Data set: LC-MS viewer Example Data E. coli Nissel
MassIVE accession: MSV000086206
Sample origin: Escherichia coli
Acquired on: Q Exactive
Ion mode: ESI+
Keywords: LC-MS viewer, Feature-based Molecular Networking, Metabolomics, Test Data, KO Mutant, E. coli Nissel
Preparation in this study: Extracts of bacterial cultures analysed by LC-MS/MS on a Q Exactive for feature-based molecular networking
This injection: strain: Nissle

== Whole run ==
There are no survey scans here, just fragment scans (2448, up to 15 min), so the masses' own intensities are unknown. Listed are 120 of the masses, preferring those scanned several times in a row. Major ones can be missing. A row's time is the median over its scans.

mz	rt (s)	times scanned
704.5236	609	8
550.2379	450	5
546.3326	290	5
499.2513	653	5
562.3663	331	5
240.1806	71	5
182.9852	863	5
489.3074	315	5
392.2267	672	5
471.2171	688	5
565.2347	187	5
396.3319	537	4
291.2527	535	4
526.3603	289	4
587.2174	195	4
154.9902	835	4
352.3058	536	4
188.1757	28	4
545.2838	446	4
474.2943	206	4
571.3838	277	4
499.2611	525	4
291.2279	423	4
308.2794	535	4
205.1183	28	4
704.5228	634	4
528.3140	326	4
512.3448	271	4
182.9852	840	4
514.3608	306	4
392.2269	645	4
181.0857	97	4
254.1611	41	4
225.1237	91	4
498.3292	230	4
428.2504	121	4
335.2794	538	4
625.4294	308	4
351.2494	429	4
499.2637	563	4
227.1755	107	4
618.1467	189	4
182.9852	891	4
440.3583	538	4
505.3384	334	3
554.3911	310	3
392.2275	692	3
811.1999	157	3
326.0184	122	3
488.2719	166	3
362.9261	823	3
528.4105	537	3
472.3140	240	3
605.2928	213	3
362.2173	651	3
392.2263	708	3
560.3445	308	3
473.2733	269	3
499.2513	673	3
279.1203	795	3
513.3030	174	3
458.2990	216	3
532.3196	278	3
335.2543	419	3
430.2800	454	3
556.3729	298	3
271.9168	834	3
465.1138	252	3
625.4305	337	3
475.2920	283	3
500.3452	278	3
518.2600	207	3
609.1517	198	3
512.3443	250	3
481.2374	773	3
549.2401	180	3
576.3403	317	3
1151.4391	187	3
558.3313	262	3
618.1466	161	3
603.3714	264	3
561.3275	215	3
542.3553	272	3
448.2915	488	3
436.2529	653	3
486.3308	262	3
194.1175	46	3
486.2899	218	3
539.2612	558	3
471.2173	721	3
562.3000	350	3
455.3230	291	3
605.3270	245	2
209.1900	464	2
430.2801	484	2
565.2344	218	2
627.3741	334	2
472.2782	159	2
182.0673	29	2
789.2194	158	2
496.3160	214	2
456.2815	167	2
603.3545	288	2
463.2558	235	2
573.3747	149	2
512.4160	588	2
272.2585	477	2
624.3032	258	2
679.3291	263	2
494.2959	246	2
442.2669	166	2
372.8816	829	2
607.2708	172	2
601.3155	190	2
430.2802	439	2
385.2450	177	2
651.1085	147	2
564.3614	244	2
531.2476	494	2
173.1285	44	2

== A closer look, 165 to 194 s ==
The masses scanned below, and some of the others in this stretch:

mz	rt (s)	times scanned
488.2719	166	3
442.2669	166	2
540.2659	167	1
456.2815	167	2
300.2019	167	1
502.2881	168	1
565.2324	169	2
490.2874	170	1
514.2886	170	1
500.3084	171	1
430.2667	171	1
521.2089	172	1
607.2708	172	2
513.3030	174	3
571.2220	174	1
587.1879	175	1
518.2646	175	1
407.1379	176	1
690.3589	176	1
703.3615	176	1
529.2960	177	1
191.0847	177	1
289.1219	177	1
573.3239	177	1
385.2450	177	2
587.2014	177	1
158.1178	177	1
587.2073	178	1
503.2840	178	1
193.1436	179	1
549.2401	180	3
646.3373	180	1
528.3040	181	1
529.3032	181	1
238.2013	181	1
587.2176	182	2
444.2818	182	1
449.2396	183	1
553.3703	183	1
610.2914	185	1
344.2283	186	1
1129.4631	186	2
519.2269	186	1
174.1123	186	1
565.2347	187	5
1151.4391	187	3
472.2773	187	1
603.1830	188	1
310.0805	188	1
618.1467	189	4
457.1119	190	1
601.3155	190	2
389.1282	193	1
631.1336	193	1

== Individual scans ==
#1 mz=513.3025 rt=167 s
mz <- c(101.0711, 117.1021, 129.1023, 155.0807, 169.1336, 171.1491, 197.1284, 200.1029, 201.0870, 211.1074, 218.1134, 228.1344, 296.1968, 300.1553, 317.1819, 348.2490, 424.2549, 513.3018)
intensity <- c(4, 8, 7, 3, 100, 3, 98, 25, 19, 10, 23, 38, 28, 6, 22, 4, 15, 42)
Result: Ion C23H41N6O7+, likely [M+H]+ of C23H40N6O7; structure open. A better scan would help confirm this. (p = 0.87).
Assigned peaks: 101.0711 = C4H9N2O+; 117.1021 = C5H13N2O+; 129.1023 = C6H13N2O+; 169.1336 = C9H17N2O+; 197.1284 = C10H17N2O2+; 200.1029 = C8H14N3O3+; 201.0870 = C8H13N2O4+; 211.1074 = C10H15N2O3+; 218.1134 = C8H16N3O4+; 228.1344 = C10H18N3O3+; 296.1968 = C15H26N3O3+; 300.1553 = C13H22N3O5+; 317.1819 = C13H25N4O5+; 348.2490 = C16H34N3O5+; 424.2549 = C20H34N5O5+ (loss of C3H7NO2); 513.3018 = precursor

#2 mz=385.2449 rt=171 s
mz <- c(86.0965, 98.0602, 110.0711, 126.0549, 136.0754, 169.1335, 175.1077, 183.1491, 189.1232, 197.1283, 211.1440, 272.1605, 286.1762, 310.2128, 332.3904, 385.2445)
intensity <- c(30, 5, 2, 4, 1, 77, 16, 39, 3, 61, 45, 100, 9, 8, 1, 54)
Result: Ion C18H33N4O5+, likely [M+H]+ of C18H32N4O5; structure open. (p = 1.00).
Assigned peaks: 86.0965 = C5H12N+; 98.0602 = C5H8NO+; 126.0549 = C6H8NO2+; 169.1335 = C9H17N2O+; 175.1077 = C7H15N2O3+; 183.1491 = C10H19N2O+; 197.1283 = C10H17N2O2+; 211.1440 = C11H19N2O2+; 272.1605 = C12H22N3O4+; 286.1762 = C13H24N3O4+ (loss of C5H9NO); 310.2128 = C16H28N3O3+ (loss of C2H5NO2); 385.2445 = precursor
Ranked candidates for C18H32N4O5 [M+H]+: CCC(C)C(N)C(=O)N1CCCC1C(=O)NC(C(=O)NCC(=O)O)C(C)C (in silico), p=0.07; CC(C)CC(N)C(=O)N1CCCC1C(=O)NC(C(=O)NCC(=O)O)C(C)C (in silico), p=0.04; not listed, p=0.89

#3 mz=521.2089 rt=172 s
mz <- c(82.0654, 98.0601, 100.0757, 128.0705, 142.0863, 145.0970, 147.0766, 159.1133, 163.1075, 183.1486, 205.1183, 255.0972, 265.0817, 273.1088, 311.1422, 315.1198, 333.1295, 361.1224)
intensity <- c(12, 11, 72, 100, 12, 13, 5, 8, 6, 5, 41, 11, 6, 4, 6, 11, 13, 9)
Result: Ion C20H33N4O12+, likely [M+H]+ of C20H32N4O12; structure open. (p = 0.99).
Assigned peaks: 82.0654 = C5H8N+; 98.0601 = C5H8NO+; 100.0757 = C5H10NO+; 128.0705 = C6H10NO2+; 142.0863 = C7H12NO2+; 145.0970 = C6H13N2O2+; 147.0766 = C5H11N2O3+; 159.1133 = C7H15N2O2+; 163.1075 = C6H15N2O3+; 183.1486 = C10H19N2O+; 205.1183 = C8H17N2O4+; 255.0972 = C11H15N2O5+; 265.0817 = C12H13N2O5+; 273.1088 = C11H17N2O6+; 315.1198 = C13H19N2O7+; 333.1295 = C13H21N2O8+
Ranked candidates for C20H32N4O12 [M+H]+: CC(=O)N(O)CCCCC(NC(=O)CC(O)(CC(=O)NC(CCCCN=O)C(=O)O)C(=O)O)C(=O)O (in silico), p=0.11; not listed, p=0.89

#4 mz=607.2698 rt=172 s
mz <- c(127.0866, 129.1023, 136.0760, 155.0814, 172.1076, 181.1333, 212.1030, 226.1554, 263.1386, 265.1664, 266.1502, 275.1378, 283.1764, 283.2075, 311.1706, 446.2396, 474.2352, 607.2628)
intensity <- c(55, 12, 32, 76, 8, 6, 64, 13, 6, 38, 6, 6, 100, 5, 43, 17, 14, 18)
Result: Low-mass fragments fit 172.1076 C7H14N3O2+, 136.0760 C8H10NO+, 129.1023 C6H13N2O+, 127.0866 C6H11N2O+. No formula scored well. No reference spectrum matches.

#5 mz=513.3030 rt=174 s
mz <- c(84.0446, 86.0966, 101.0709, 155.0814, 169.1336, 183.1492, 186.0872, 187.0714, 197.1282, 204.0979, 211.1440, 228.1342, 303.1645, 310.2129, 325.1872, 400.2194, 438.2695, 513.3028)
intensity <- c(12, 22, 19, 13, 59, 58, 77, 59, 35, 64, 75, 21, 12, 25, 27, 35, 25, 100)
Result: Ion C23H41N6O7+, likely [M+H]+ of C23H40N6O7; structure open. (p = 1.00). Class: Polypeptides.
Assigned peaks: 84.0446 = C4H6NO+; 86.0966 = C5H12N+; 101.0709 = C4H9N2O+; 155.0814 = C7H11N2O2+; 169.1336 = C9H17N2O+; 183.1492 = C10H19N2O+; 186.0872 = C7H12N3O3+; 187.0714 = C7H11N2O4+; 197.1282 = C10H17N2O2+; 204.0979 = C7H14N3O4+; 211.1440 = C11H19N2O2+; 228.1342 = C10H18N3O3+; 310.2129 = C16H28N3O3+; 325.1872 = C15H25N4O4+; 400.2194 = C17H30N5O6+; 438.2695 = C21H36N5O5+ (loss of C2H5NO2); 513.3028 = precursor

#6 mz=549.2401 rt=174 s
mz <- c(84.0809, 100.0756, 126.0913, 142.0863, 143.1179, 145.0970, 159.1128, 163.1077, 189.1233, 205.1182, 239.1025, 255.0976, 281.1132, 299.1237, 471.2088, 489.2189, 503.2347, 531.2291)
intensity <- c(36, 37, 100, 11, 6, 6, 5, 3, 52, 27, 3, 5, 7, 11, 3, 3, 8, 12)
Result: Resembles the [M+H]+ spectrum of Aerobactin (CC(=O)N(O)CCCCC(NC(=O)CC(O)(CC(=O)NC(CCCCN(O)C(C)=O)C(=O)O)C(=O)O)C(=O)O, m/z 565.2352); the precursor differs by -O. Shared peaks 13, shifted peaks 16. Formula C22H36N4O12, [M+H]+. The formula is firmer than the structure.
Assigned peaks: 84.0809 = C5H10N+; 100.0756 = C5H10NO+; 126.0913 = C7H12NO+; 142.0863 = C7H12NO2+; 143.1179 = C7H15N2O+; 145.0970 = C6H13N2O2+; 159.1128 = C7H15N2O2+; 163.1077 = C6H15N2O3+; 189.1233 = C8H17N2O3+; 205.1182 = C8H17N2O4+; 239.1025 = C11H15N2O4+; 255.0976 = C11H15N2O5+; 281.1132 = C13H17N2O5+; 299.1237 = C13H19N2O6+; 471.2088 = C20H31N4O9+ (loss of C2H6O3); 489.2189 = C20H33N4O10+ (loss of C2H4O2); 503.2347 = C21H35N4O10+ (loss of CH2O2); 531.2291 = C22H35N4O11+ (loss of H2O)

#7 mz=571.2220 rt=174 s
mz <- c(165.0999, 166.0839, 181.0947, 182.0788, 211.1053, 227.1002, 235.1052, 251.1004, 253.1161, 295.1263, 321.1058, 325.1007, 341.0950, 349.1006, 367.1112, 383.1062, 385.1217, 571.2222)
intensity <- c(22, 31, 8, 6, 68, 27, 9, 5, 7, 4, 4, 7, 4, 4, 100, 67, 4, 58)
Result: Ion C22H36N4NaO12+, likely [M+Na]+ of C22H36N4O12; structure open. This ion alone may not settle the call. (p = 0.93).
Assigned peaks: 165.0999 = C7H14N2NaO+; 166.0839 = C7H13NNaO2+; 181.0947 = C7H14N2NaO2+; 182.0788 = C7H13NNaO3+; 211.1053 = C8H16N2NaO3+; 227.1002 = C8H16N2NaO4+; 235.1052 = C10H16N2NaO3+; 251.1004 = C10H16N2NaO4+; 253.1161 = C10H18N2NaO4+; 571.2222 = precursor

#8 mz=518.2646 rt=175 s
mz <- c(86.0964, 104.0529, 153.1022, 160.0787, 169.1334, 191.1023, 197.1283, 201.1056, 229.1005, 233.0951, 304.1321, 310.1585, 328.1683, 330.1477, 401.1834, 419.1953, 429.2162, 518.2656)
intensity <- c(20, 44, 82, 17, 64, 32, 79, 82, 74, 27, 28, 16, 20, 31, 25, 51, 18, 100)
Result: Ion C22H40N5O7S+, likely [M+H]+ of C22H39N5O7S; structure open. (p = 1.00).
Assigned peaks: 86.0964 = C5H12N+; 104.0529 = C4H10NS+; 153.1022 = C8H13N2O+; 160.0787 = C7H14NOS+; 169.1334 = C9H17N2O+; 191.1023 = C7H15N2O4+; 197.1283 = C10H17N2O2+; 201.1056 = C9H17N2OS+; 304.1321 = C12H22N3O4S+; 310.1585 = C15H24N3O2S+; 328.1683 = C15H26N3O3S+; 330.1477 = C14H24N3O4S+; 401.1834 = C17H29N4O5S+; 419.1953 = C17H31N4O6S+ (loss of C5H9NO); 429.2162 = C19H33N4O5S+ (loss of C3H7NO2); 518.2656 = precursor
Ranked candidates for C22H39N5O7S [M+H]+: CSCCC(NC(=O)C1CCCN1C(=O)C(N)C(C)C)C(=O)NC(C(=O)NC(C)C(=O)O)C(C)O (in silico), p=0.19; not listed, p=0.81

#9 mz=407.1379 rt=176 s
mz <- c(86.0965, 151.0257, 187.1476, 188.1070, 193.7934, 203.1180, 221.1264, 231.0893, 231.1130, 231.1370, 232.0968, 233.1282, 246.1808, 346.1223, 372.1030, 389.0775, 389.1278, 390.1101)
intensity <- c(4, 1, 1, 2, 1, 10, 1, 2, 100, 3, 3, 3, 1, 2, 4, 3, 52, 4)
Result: Ion C18H23N4O5S+, likely [M+H]+ of C18H22N4O5S; structure open. (p = 0.96).
Assigned peaks: 203.1180 = C12H15N2O+; 231.1130 = C13H15N2O2+; 389.1278 = C18H21N4O4S+ (loss of H2O); 390.1101 = C18H20N3O5S+ (loss of NH3)

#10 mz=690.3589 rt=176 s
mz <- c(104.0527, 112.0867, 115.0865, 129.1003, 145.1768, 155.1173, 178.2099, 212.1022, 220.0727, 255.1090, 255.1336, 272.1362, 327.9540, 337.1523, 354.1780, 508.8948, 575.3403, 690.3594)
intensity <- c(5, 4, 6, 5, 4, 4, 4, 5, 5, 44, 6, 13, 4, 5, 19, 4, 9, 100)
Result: Low-mass fragments fit 115.0865 C5H11N2O+, 112.0867 C5H10N3+. No formula scored well. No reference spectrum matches.

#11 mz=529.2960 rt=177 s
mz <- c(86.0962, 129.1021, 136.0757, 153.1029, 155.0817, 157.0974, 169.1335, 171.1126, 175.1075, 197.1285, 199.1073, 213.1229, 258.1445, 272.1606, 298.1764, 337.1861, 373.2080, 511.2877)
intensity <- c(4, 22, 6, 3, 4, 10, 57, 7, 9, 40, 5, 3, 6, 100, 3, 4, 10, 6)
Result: Low-mass fragments fit 157.0974 C7H13N2O2+, 136.0757 C8H10NO+. No formula scored well. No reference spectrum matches.

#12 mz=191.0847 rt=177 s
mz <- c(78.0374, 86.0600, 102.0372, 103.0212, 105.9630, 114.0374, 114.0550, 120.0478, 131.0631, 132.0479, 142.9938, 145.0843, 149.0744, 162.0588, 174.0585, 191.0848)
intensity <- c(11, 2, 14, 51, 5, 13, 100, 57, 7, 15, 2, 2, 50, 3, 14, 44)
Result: Ion C7H15N2O2S+, likely [M+H]+ of C7H14N2O2S; structure open. (p = 0.90). Class: Carboxylic acids and derivatives.
Assigned peaks: 78.0374 = C2H8NS+; 102.0372 = C4H8NS+ (loss of C3H7NO2); 103.0212 = C4H7OS+ (loss of C3H8N2O); 114.0374 = C5H8NS+ (loss of C2H7NO2); 114.0550 = C5H8NO2+ (loss of C2H7NS); 120.0478 = C4H10NOS+ (loss of C3H5NO); 131.0631 = C5H11N2S+ (loss of C2H4O2); 132.0479 = C5H10NOS+ (loss of C2H5NO); 149.0744 = C5H13N2OS+ (loss of C2H2O); 174.0585 = C7H12NO2S+ (loss of NH3); 191.0848 = precursor
Ranked candidates for C7H14N2O2S [M+H]+: S-[2-(3-aminopropanoylamino)ethyl] ethanethioate, CC(=O)SCCNC(=O)CCN, p=0.32; CC(=O)NCCC(=O)SCCN (in silico), p=0.04; not listed, p=0.64

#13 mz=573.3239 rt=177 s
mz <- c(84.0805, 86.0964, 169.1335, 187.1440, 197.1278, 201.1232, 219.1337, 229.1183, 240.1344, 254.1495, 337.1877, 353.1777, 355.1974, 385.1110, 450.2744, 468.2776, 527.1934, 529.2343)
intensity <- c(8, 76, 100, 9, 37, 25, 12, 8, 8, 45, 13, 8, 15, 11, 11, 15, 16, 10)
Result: Low-mass fragments fit 86.0964 C5H12N+, 84.0805 C5H10N+. No formula scored well. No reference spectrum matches.

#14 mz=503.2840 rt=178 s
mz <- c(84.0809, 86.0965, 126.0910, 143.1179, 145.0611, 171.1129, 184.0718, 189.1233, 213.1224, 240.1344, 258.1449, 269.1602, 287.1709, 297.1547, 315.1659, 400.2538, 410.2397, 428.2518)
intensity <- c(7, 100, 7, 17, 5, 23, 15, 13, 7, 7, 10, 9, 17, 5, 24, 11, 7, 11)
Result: Ion C21H39N6O8+, likely [M+H]+ of C21H38N6O8; structure open. (p = 1.00).
Assigned peaks: 84.0809 = C5H10N+; 86.0965 = C5H12N+; 126.0910 = C7H12NO+; 143.1179 = C7H15N2O+; 145.0611 = C5H9N2O3+; 171.1129 = C8H15N2O2+; 184.0718 = C7H10N3O3+; 189.1233 = C8H17N2O3+; 240.1344 = C11H18N3O3+; 258.1449 = C11H20N3O4+; 287.1709 = C12H23N4O4+; 315.1659 = C13H23N4O5+; 400.2538 = C18H34N5O5+; 410.2397 = C19H32N5O5+ (loss of C2H7NO3)

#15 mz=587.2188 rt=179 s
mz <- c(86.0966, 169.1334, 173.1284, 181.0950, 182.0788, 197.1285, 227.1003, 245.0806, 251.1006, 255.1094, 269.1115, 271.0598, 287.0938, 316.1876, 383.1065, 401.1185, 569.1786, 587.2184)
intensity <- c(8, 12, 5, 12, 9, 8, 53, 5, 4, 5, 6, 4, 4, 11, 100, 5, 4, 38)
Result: [M+Na]+ of C22H36N4O13, probably Aerobactin, CC(=O)N(O)CCCCC(NC(=O)CC(O)(CC(=O)NC(CCCCN(O)C(C)=O)C(=O)O)C(=O)O)C(=O)O. (p = 0.73). Class: Carboxylic acids and derivatives.
Assigned peaks: 86.0966 = C5H12N+; 169.1334 = C9H17N2O+; 173.1284 = C8H17N2O2+; 181.0950 = C7H14N2NaO2+; 182.0788 = C7H13NNaO3+; 197.1285 = C10H17N2O2+; 227.1003 = C8H16N2NaO4+; 269.1115 = C10H18N2NaO5+; 287.0938 = C17H11N4O+; 587.2184 = precursor
Ranked candidates for C22H36N4O13 [M+Na]+: Aerobactin, CC(=O)N(O)CCCCC(NC(=O)CC(O)(CC(=O)NC(CCCCN(O)C(C)=O)C(=O)O)C(=O)O)C(=O)O, p=0.73; CC(=O)N(O)CCCCC(NC(=O)CC(O)(CC(=O)O)C(=O)NC(CCCCN(O)C(C)=O)C(=O)O)C(=O)O (in silico), p=0.03; not listed, p=0.24

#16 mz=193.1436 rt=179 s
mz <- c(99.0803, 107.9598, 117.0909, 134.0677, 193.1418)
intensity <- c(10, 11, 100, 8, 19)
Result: Ion C9H21O4+, likely [M+H]+ of C9H20O4; structure open. (p = 0.90).
Assigned peaks: 99.0803 = C6H11O+; 117.0909 = C6H13O2+ (loss of C3H8O2); 193.1418 = precursor

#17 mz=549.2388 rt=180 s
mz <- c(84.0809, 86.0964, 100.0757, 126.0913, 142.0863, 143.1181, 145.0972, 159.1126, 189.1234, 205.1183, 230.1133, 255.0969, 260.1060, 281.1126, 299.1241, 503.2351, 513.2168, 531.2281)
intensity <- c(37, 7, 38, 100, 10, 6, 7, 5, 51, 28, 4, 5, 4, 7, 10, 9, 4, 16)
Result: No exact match. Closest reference: Aerobactin, CC(=O)N(O)CCCCC(NC(=O)CC(O)(CC(=O)NC(CCCCN(O)C(C)=O)C(=O)O)C(=O)O)C(=O)O ([M+H]+ 565.2352), shifted by -15.9949 (-O). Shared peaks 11, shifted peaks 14. Likely C22H36N4O12, observed as [M+H]+. The link is tentative.
Assigned peaks: 84.0809 = C5H10N+; 100.0757 = C5H10NO+; 126.0913 = C7H12NO+; 142.0863 = C7H12NO2+; 143.1181 = C7H15N2O+; 145.0972 = C6H13N2O2+; 159.1126 = C7H15N2O2+; 189.1234 = C8H17N2O3+; 205.1183 = C8H17N2O4+; 255.0969 = C11H15N2O5+; 281.1126 = C13H17N2O5+; 299.1241 = C13H19N2O6+; 503.2351 = C21H35N4O10+ (loss of CH2O2); 513.2168 = C22H33N4O10+ (loss of 2 H2O); 531.2281 = C22H35N4O11+ (loss of H2O)

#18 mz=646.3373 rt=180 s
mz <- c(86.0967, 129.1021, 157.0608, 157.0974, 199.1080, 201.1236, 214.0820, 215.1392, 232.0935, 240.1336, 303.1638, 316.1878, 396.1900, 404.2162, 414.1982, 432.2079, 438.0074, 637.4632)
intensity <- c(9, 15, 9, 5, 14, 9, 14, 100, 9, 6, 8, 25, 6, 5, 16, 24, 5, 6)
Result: Low-mass fragments fit 157.0974 C7H13N2O2+, 157.0608 C6H9N2O3+, 86.0967 C5H12N+. No formula scored well. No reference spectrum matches.

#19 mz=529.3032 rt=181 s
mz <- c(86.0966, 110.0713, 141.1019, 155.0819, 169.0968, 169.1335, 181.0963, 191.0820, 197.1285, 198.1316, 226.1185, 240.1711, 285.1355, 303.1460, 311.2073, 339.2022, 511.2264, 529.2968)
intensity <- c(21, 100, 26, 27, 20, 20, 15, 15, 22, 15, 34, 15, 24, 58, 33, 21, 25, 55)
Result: Low-mass fragments fit 155.0819 C7H11N2O2+, 110.0713 C5H8N3+, 86.0966 C5H12N+. No formula scored well. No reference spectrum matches.

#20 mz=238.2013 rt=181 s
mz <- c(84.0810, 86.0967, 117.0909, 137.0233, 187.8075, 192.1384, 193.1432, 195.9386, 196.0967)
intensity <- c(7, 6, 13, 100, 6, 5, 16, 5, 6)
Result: Precursor loses C2H7N to 193.1432. No formula scored well. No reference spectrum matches.

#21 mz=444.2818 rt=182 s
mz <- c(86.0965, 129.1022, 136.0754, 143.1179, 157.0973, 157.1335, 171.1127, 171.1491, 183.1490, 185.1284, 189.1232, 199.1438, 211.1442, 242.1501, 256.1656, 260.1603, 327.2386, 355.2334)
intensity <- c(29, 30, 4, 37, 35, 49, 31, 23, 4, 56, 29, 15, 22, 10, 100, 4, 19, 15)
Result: Ion C20H38N5O6+, likely [M+H]+ of C20H37N5O6; structure open. (p = 0.96).
Assigned peaks: 86.0965 = C5H12N+; 129.1022 = C6H13N2O+; 143.1179 = C7H15N2O+; 157.0973 = C7H13N2O2+; 157.1335 = C8H17N2O+; 171.1127 = C8H15N2O2+; 171.1491 = C9H19N2O+; 185.1284 = C9H17N2O2+; 189.1232 = C8H17N2O3+; 199.1438 = C10H19N2O2+; 211.1442 = C11H19N2O2+; 242.1501 = C11H20N3O3+; 256.1656 = C12H22N3O3+; 260.1603 = C11H22N3O4+; 327.2386 = C16H31N4O3+; 355.2334 = C17H31N4O4+ (loss of C3H7NO2)

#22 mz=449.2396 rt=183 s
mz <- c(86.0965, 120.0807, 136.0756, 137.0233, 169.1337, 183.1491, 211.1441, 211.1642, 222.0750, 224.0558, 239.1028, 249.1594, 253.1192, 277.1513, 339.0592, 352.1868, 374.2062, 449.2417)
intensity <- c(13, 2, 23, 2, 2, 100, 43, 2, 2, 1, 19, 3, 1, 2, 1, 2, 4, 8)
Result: Ion C22H33N4O6+, likely [M+H]+ of C22H32N4O6; structure open. (p = 1.00).
Assigned peaks: 86.0965 = C5H12N+; 136.0756 = C8H10NO+; 183.1491 = C10H19N2O+; 211.1441 = C11H19N2O2+; 239.1028 = C11H15N2O4+; 449.2417 = precursor
Ranked candidates for C22H32N4O6 [M+H]+: CC(C)CC(NC(=O)C1CCCN1)C(=O)NC(Cc1ccc(O)cc1)C(=O)NCC(=O)O (in silico), p=0.09; CCC(C)C(NC(=O)C1CCCN1)C(=O)NC(Cc1ccc(O)cc1)C(=O)NCC(=O)O (in silico), p=0.06; not listed, p=0.85

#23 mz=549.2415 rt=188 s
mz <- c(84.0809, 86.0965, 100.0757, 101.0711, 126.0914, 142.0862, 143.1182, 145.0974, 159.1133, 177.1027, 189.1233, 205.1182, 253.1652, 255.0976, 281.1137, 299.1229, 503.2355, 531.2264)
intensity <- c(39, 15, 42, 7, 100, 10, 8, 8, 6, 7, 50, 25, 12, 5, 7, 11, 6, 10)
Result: Ion C22H37N4O12+, likely [M+H]+ of C22H36N4O12; structure open. (p = 0.96). Class: Carboxylic acids and derivatives.
Assigned peaks: 84.0809 = C5H10N+; 86.0965 = C5H12N+; 100.0757 = C5H10NO+; 101.0711 = C4H9N2O+; 126.0914 = C7H12NO+; 142.0862 = C7H12NO2+; 143.1182 = C7H15N2O+; 145.0974 = C6H13N2O2+; 159.1133 = C7H15N2O2+; 177.1027 = C10H13N2O+; 189.1233 = C8H17N2O3+; 205.1182 = C8H17N2O4+; 255.0976 = C11H15N2O5+; 281.1137 = C13H17N2O5+; 299.1229 = C13H19N2O6+; 503.2355 = C21H35N4O10+ (loss of CH2O2)
Ranked candidates for C22H36N4O12 [M+H]+: CC(=O)NCCCCC(NC(=O)CC(O)(CC(=O)NC(CCCCN(O)C(C)=O)C(=O)O)C(=O)O)C(=O)O (in silico), p=0.16; not listed, p=0.84

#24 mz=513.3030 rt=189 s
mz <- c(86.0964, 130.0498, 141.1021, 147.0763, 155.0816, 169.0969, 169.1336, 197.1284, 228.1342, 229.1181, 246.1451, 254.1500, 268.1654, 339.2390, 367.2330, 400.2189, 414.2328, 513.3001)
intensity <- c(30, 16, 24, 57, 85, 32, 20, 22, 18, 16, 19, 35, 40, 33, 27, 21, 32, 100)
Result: Ion C23H41N6O7+, likely [M+H]+ of C23H40N6O7; structure open. (p = 0.95).
Assigned peaks: 86.0964 = C5H12N+; 130.0498 = C5H8NO3+; 141.1021 = C7H13N2O+; 147.0763 = C5H11N2O3+; 155.0816 = C7H11N2O2+; 169.0969 = C8H13N2O2+; 169.1336 = C9H17N2O+; 197.1284 = C10H17N2O2+; 228.1342 = C10H18N3O3+; 229.1181 = C10H17N2O4+; 246.1451 = C10H20N3O4+; 254.1500 = C12H20N3O3+; 268.1654 = C13H22N3O3+; 367.2330 = C18H31N4O4+; 400.2189 = C17H30N5O6+; 414.2328 = C18H32N5O6+ (loss of C5H9NO); 513.3001 = precursor

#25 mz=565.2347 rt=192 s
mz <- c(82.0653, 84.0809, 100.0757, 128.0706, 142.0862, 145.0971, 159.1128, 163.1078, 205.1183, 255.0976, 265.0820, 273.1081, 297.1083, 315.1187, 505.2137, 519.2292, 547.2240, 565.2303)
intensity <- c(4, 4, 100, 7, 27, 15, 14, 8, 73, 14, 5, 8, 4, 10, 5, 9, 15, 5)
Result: This mass peaks at the same time as that of scan 15, and together they fit one molecule, C22H36N4O13, as [M+Na]+ there and [M+H]+ here. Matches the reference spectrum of Aerobactin. Formula C22H36N4O13, ion [M+H]+, structure CC(=O)N(O)CCCCC(NC(=O)CC(O)(CC(=O)NC(CCCCN(O)C(C)=O)C(=O)O)C(=O)O)C(=O)O. Isomers are not excluded.
Assigned peaks: 82.0653 = C5H8N+; 84.0809 = C5H10N+; 100.0757 = C5H10NO+; 128.0706 = C6H10NO2+; 142.0862 = C7H12NO2+; 145.0971 = C6H13N2O2+; 159.1128 = C7H15N2O2+; 163.1078 = C6H15N2O3+; 205.1183 = C8H17N2O4+; 255.0976 = C11H15N2O5+; 265.0820 = C12H13N2O5+; 273.1081 = C11H17N2O6+; 297.1083 = C13H17N2O6+; 315.1187 = C13H19N2O7+; 505.2137 = C20H33N4O11+ (loss of C2H4O2); 519.2292 = C21H35N4O11+ (loss of CH2O2); 547.2240 = C22H35N4O12+ (loss of H2O); 565.2303 = precursor

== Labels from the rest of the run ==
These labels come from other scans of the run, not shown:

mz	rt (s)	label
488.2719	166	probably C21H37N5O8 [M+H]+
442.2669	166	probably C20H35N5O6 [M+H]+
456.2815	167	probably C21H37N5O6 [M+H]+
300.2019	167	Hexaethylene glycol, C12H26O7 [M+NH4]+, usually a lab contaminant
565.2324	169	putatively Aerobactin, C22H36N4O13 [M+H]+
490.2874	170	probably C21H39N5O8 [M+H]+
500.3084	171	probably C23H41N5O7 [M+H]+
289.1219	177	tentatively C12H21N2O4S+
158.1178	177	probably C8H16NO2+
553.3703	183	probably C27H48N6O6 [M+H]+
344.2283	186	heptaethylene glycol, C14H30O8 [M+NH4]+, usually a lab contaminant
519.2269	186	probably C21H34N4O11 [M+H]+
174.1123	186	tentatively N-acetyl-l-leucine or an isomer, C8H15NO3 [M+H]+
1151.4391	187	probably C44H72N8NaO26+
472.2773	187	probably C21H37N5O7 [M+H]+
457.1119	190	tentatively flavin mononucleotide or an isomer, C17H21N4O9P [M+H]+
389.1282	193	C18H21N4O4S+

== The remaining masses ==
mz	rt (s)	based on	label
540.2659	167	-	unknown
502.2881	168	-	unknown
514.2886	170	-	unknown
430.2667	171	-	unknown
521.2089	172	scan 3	probably C20H32N4O12 [M+H]+
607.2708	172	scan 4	unknown
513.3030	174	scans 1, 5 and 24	probably C23H40N6O7 [M+H]+
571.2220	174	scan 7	probably C22H36N4O12 [M+Na]+
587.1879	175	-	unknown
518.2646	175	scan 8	probably C22H39N5O7S [M+H]+
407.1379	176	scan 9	probably C18H22N4O5S [M+H]+
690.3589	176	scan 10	unknown
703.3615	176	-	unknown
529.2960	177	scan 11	unknown
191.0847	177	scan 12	probably C7H14N2O2S [M+H]+
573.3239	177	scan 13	unknown
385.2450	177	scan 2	probably C18H32N4O5 [M+H]+
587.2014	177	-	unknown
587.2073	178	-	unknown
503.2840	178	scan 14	probably C21H38N6O8 [M+H]+
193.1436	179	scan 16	probably C9H20O4 [M+H]+
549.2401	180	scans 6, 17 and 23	probably C22H36N4O12 [M+H]+
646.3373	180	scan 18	unknown
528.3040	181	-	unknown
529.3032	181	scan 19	unknown
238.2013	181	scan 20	unknown
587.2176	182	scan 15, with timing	probably [M+Na]+ of the molecule that gives 565.2347 (putatively Aerobactin)
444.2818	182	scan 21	probably C20H37N5O6 [M+H]+
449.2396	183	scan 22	probably C22H32N4O6 [M+H]+
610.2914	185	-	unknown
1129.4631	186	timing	probably [2M+H]+ of the molecule that gives 565.2347 (putatively Aerobactin)
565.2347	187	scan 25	putatively Aerobactin, C22H36N4O13 [M+H]+
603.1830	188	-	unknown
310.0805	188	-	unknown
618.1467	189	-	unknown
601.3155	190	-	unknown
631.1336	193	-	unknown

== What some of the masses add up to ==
- At 187 s, 3 masses probably come from one molecule, putatively Aerobactin (C22H36N4O13): 565.2347 [M+H]+, 587.2176 [M+Na]+ and 1129.4631 [2M+H]+.